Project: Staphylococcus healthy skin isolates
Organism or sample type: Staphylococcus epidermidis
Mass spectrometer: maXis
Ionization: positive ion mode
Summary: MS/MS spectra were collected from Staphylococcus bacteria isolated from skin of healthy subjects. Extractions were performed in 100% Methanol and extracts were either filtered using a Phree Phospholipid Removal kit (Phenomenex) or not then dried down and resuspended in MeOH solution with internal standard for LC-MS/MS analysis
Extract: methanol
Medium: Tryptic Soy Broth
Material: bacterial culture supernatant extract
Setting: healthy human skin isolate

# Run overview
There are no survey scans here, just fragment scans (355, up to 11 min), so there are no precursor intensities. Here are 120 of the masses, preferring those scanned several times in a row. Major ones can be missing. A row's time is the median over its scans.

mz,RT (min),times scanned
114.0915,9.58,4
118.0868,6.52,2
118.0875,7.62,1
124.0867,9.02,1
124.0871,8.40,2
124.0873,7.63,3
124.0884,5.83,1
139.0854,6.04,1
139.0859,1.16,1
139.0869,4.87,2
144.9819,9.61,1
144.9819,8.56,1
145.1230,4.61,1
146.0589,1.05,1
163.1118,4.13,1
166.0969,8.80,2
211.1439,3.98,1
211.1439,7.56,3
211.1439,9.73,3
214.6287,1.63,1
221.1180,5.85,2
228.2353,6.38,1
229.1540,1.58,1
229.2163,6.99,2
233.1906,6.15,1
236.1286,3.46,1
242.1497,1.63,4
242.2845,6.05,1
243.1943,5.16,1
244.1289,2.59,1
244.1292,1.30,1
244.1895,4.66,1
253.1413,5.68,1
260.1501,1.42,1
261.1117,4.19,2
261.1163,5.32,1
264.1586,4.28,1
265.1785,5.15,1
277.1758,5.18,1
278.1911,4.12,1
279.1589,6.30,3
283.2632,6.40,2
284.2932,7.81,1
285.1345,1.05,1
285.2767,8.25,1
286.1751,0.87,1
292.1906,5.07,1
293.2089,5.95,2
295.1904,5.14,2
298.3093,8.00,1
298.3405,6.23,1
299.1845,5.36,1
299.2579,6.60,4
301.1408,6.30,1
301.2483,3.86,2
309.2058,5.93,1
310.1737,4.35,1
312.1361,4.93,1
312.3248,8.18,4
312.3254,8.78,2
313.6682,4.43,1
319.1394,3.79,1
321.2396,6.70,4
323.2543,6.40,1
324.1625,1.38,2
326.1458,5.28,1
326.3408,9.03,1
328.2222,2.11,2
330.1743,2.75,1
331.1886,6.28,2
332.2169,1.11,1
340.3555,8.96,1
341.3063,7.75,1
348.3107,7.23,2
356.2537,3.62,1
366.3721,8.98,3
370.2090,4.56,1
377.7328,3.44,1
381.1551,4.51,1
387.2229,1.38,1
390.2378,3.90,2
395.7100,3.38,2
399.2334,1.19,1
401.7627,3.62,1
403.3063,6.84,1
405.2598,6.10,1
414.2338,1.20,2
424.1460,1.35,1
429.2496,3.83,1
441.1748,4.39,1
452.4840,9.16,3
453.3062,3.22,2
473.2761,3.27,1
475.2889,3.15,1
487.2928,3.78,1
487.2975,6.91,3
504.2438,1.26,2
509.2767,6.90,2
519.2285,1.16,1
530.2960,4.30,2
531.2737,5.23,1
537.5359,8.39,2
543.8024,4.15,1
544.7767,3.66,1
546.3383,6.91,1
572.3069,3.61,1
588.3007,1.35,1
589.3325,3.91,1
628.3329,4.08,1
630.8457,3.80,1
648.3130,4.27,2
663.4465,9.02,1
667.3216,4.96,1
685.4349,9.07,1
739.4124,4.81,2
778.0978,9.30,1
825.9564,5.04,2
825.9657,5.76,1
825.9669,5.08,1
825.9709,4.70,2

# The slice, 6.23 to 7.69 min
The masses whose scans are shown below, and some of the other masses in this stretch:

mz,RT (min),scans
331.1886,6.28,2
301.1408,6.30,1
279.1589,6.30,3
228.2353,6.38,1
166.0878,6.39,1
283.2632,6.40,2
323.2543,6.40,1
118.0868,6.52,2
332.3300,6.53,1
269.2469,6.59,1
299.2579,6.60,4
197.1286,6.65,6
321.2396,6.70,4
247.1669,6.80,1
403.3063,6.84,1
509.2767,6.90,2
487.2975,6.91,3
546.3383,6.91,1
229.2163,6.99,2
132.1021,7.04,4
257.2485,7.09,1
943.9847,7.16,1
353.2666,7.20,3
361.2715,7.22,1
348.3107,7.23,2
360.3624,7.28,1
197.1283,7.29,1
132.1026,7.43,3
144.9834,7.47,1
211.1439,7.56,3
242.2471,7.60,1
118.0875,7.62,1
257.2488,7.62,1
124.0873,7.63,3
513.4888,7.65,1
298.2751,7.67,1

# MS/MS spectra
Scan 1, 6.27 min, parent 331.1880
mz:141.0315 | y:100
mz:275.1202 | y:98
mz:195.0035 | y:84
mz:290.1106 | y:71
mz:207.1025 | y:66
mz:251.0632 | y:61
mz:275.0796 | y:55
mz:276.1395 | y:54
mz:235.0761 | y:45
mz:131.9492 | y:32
Best ion formula, uncertain: C20H27O4+. A better scan would help confirm this.

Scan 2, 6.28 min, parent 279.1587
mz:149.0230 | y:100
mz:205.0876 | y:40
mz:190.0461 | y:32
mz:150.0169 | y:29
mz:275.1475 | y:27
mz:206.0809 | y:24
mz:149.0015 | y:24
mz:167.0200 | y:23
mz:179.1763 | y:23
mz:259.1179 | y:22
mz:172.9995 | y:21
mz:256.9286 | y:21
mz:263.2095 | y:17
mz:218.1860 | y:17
Likely formula C16H22O4 ([M+H]+, ion C16H23O4+). Much of the strong signal is not assigned to this ion.

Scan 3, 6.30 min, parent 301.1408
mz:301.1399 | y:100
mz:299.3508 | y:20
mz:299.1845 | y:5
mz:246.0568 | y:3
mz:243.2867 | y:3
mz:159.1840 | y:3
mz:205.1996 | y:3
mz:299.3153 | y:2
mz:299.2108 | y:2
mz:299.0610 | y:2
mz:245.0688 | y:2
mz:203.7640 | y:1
Appears at about the same time as scan 2, and together they fit one molecule, C16H22O4, as [M+H]+ there and [M+Na]+ here. That would make the ion C16H22NaO4+.

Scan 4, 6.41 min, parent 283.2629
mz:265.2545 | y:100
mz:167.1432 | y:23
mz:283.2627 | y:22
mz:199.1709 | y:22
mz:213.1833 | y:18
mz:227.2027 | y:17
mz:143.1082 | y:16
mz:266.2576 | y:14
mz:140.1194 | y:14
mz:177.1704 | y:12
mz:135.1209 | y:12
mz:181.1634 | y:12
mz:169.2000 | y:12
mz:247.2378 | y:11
Likely formula C18H34O2 ([M+H]+, ion C18H35O2+). (p = 0.75).
Annotated peaks:
  143.1082 = C8H15O2+
  167.1432 = C11H19O+
  199.1709 = C12H23O2+
  213.1833 = C13H25O2+
  227.2027 = C14H27O2+
  265.2545 = C18H33O+
  283.2627 = precursor

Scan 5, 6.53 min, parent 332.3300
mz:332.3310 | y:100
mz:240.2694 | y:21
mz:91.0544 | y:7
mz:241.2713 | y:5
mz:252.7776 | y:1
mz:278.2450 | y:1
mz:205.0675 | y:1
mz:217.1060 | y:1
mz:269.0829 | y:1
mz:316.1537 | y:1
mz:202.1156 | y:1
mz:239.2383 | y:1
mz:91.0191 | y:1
Likely Benzyl-dimethyl-tetradecylammonium, CCCCCCCCCCCCCC[N+](C)(C)Cc1ccccc1 or a close isomer (C23H42N, [M]+). A better scan would help confirm this. (p = 0.82).
Annotated peaks:
  91.0544 = C7H7+
  240.2694 = C16H34N+
  332.3310 = precursor
Possible structures for C23H42N [M]+ (probability):
  0.38 Benzyl-dimethyl-tetradecylammonium, CCCCCCCCCCCCCC[N+](C)(C)Cc1ccccc1
  0.62 something else

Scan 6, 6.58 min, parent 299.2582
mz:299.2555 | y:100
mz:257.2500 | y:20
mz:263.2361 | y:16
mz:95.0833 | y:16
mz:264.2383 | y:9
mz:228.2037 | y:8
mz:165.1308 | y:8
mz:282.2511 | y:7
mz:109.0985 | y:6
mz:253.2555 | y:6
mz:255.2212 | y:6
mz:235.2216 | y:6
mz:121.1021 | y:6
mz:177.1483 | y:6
Best ion formula, uncertain: C18H35O3+.

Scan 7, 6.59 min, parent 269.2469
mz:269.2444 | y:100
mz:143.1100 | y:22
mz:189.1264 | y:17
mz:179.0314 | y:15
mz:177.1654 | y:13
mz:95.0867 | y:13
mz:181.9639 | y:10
Best ion formula, uncertain: C17H33O2+.

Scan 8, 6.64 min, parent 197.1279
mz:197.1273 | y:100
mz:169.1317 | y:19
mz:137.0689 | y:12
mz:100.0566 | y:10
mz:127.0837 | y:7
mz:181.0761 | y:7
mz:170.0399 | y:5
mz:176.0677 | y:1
Likely formula C10H16N2O2 ([M+H]+, ion C10H17N2O2+). A better scan would help confirm this. (p = 0.73).
Annotated peaks:
  137.0689 = C7H9N2O+
  169.1317 = C9H17N2O+
  197.1273 = precursor
Possible structures for C10H16N2O2 [M+H]+ (probability):
  0.07 6-[(2S)-butan-2-yl]-4,7-diazaspiro[2.5]octane-5,8-dione, CCC(C)C1NC(=O)C2(CC2)NC1=O
  0.03 6-(2-methylpropyl)-4,7-diazaspiro[2.5]octane-5,8-dione, CC(C)CC1NC(=O)C2(CC2)NC1=O
  0.90 something else

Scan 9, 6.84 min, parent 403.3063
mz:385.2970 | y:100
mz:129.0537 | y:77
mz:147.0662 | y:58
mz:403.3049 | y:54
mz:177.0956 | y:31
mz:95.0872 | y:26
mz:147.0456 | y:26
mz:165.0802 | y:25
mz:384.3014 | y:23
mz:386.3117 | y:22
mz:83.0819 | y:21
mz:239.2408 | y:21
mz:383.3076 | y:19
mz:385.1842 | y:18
The ion is C22H43O6+. A better scan would help confirm this. (p = 0.92).
Annotated peaks:
  95.0872 = C7H11+
  129.0537 = C6H9O3+
  147.0456 = C9H7O2+
  147.0662 = C6H11O4+
  385.2970 = C22H41O5+
  403.3049 = precursor
Possible structures (probability):
  0.13 Span 40, CCCCCCCCCCCCCCCC(=O)OCC(O)C1OCC(O)C1O as [M+H]+
  0.03 2,3,4,5,6-pentahydroxyhexyl hexadecanoate, CCCCCCCCCCCCCCCC(=O)OCC(O)C(O)C(O)C(O)CO as [M+H-H2O]+
  0.84 something else

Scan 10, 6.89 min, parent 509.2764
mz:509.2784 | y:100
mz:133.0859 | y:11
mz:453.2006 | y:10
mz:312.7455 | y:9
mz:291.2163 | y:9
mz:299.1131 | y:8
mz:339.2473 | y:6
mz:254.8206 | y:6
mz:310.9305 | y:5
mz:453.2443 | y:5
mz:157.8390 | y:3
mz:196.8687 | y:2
Best ion formula, uncertain: C29H43NaO4P+. Another ion of the same compound would help confirm this.

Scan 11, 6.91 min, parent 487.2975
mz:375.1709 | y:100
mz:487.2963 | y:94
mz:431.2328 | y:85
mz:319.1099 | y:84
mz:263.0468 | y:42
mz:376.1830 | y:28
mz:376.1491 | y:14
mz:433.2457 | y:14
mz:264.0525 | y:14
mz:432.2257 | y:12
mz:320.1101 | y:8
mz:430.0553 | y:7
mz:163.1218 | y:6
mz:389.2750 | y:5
Likely formula C29H43O4P ([M+H]+, ion C29H44O4P+). (p = 0.89).
Annotated peaks:
  319.1099 = C17H20O4P+
  375.1709 = C21H28O4P+
  431.2328 = C25H36O4P+
  433.2457 = C25H38O4P+
  487.2963 = precursor
Possible structures for C29H43O4P [M+H]+ (probability):
  0.53 CC(C)(C)c1cc2c(c(C(C)(C)C)c1)OP(=O)(O)Oc1c(cc(C(C)(C)C)cc1C(C)(C)C)C2
  0.04 CC(C)(C)c1ccc2c(C(C)(C)C)c1Cc1c(C(C)(C)C)ccc(c1C(C)(C)C)OP(=O)(O)O2
  0.04 COP1(=O)Oc2c(cc(C(C)(C)C)cc2C(C)(C)C)-c2cc(C(C)(C)C)cc(C(C)(C)C)c2O1
  0.04 CC(C)(C)c1cc2c(c(C(C)(C)C)c1)Cc1c(cc(C(C)(C)C)cc1C(C)(C)C)OP(=O)(O)O2
  0.35 something else

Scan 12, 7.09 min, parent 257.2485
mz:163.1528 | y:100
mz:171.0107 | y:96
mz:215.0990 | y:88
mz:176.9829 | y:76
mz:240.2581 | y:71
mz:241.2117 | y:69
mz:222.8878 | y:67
Best ion formula, uncertain: C16H33O2+. A better scan would help confirm this.

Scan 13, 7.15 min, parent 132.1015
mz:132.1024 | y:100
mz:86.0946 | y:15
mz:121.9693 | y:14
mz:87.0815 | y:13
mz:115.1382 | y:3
Likely formula C6H13NO2 ([M+H]+, ion C6H14NO2+). (p = 0.89).
Annotated peaks:
  86.0946 = C5H12N+
  87.0815 = C5H11O+
  132.1024 = precursor
Possible structures for C6H13NO2 [M+H]+ (probability):
  0.10 2-hydroxy-3,3-dimethylbutanamide, CC(C)(C)C(O)C(N)=O (in silico)
  0.05 2-hydroxy-3-methylpentanamide, CCC(C)C(O)C(N)=O
  0.04 Leucine, CC(C)CC(N)C(=O)O
  0.81 something else

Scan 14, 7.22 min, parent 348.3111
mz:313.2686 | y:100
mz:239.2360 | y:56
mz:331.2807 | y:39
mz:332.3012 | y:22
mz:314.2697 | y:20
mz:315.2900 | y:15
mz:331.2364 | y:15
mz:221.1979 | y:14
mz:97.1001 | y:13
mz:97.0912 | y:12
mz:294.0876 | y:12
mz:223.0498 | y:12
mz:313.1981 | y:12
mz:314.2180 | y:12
The ion is C19H42NO4+. Much of the strong signal is not assigned to this ion.

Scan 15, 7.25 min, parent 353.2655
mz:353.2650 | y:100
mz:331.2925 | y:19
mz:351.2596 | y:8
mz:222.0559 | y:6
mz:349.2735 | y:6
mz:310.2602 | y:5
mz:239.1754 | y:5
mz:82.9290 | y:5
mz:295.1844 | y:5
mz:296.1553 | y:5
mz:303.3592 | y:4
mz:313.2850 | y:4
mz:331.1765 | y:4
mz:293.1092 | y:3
Best ion formula, uncertain: C19H38NaO4+. Another ion of the same compound would help confirm this.

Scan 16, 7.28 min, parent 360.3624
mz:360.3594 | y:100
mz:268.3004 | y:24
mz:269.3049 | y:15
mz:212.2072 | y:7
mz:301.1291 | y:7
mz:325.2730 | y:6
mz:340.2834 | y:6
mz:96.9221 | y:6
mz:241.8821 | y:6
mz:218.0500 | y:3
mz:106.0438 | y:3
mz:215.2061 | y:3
[M]+ of C25H46N; a weak lead is Cetalkonium, CCCCCCCCCCCCCCCC[N+](C)(C)Cc1ccccc1 or something close to it.

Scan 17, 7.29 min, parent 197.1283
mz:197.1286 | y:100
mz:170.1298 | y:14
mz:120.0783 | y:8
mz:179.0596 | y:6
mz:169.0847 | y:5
Best ion formula, uncertain: C10H17N2O2+. A better scan would help confirm this.

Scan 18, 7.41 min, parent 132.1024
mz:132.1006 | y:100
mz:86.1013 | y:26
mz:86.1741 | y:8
The ion is C6H14NO2+. A better scan would help confirm this.

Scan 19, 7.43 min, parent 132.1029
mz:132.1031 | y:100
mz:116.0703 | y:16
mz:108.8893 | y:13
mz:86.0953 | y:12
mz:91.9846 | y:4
Likely formula C6H13NO2 ([M+H]+, ion C6H14NO2+). (p = 0.78).
Annotated peaks:
  86.0953 = C5H12N+
  116.0703 = C5H10NO2+
  132.1031 = precursor
Possible structures for C6H13NO2 [M+H]+ (probability):
  0.12 Leucine, CC(C)CC(N)C(=O)O
  0.03 Isoleucine, CCC(C)C(N)C(=O)O
  0.85 something else

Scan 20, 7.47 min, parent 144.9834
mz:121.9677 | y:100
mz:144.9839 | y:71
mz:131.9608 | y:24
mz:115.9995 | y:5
Best ion formula, uncertain: C5H2N2NaS+. Much of the strong signal is not assigned to this ion.

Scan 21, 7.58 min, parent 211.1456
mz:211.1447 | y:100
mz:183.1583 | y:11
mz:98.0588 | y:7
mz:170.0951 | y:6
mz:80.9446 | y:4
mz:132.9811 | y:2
Best ion formula, uncertain: C11H19N2O2+. A better scan would help confirm this.

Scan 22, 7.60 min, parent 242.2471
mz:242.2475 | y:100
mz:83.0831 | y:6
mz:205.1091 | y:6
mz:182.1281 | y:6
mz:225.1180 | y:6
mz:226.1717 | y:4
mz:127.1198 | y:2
The ion is C15H32NO+. A better scan would help confirm this.

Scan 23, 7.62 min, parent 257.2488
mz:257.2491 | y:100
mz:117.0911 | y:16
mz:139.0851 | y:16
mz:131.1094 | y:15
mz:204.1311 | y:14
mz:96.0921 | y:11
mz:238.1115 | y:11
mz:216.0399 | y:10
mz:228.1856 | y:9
Best ion formula, uncertain: C16H33O2+. A better scan would help confirm this.

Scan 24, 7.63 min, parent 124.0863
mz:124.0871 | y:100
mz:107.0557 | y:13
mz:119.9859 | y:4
Best ion formula, uncertain: C6H10N3+. Possibly formed in the source.

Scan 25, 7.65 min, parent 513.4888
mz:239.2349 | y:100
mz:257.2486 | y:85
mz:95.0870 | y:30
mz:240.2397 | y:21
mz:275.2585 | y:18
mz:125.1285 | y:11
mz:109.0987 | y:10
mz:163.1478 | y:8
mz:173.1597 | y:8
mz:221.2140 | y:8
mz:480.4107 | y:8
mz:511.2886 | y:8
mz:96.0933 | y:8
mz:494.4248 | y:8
Best ion formula, uncertain: C32H65O4+. A better scan would help confirm this. (p = 0.79).
Annotated peaks:
  95.0870 = C7H11+
  163.1478 = C12H19+
  239.2349 = C16H31O+
  257.2486 = C16H33O2+
  275.2585 = C16H35O3+

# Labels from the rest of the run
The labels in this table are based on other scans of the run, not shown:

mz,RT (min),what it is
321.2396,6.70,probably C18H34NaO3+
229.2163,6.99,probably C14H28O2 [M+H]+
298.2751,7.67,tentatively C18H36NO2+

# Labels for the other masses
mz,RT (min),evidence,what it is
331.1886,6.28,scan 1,tentatively C20H27O4+
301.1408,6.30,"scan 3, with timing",probably [M+Na]+ of the molecule that gives 279.1589 (C16H22O4)
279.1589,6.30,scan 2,probably C16H22O4 [M+H]+ (the spectrum may be mixed)
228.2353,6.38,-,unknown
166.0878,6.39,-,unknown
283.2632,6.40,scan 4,probably C18H34O2 [M+H]+
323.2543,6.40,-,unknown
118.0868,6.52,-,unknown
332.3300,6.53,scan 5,"likely Benzyl-dimethyl-tetradecylammonium or an isomer, C23H42N [M]+, usually a lab contaminant"
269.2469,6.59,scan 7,tentatively C17H33O2+
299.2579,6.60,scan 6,tentatively C18H35O3+
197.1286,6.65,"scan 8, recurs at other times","probably C10H16N2O2 [M+H]+ (perhaps background, or a peak's tail)"
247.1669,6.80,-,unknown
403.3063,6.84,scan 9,probably C22H43O6+
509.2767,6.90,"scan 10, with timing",probably [M+Na]+ of the molecule that gives 487.2975 (C29H43O4P)
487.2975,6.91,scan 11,probably C29H43O4P [M+H]+
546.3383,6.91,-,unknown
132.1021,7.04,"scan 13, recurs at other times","probably C6H13NO2 [M+H]+ (perhaps background, or a peak's tail)"
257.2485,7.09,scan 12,tentatively C16H33O2+
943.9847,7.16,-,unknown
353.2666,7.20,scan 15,tentatively C19H38NaO4+
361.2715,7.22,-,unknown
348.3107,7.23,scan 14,probably C19H42NO4+ (the spectrum may be mixed)
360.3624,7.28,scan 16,"tentatively Cetalkonium or an isomer, C25H46N [M]+, usually a lab contaminant"
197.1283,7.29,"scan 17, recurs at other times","tentatively C10H17N2O2+ (perhaps background, or a peak's tail)"
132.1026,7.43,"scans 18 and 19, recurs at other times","probably C6H13NO2 [M+H]+ (perhaps background, or a peak's tail)"
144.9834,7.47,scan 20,tentatively C5H2N2NaS+ (the spectrum may be mixed)
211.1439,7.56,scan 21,tentatively C11H19N2O2+
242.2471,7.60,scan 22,probably C15H32NO+
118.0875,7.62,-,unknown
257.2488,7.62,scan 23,tentatively C16H33O2+
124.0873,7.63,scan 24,tentatively C6H10N3+
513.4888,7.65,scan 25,tentatively C32H65O4+

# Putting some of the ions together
- At 6.30 min, 2 masses probably come from one molecule, C16H22O4: 279.1589 [M+H]+ and 301.1408 [M+Na]+.
- At 6.91 min, 2 masses probably come from one molecule, C29H43O4P: 487.2975 [M+H]+ and 509.2767 [M+Na]+.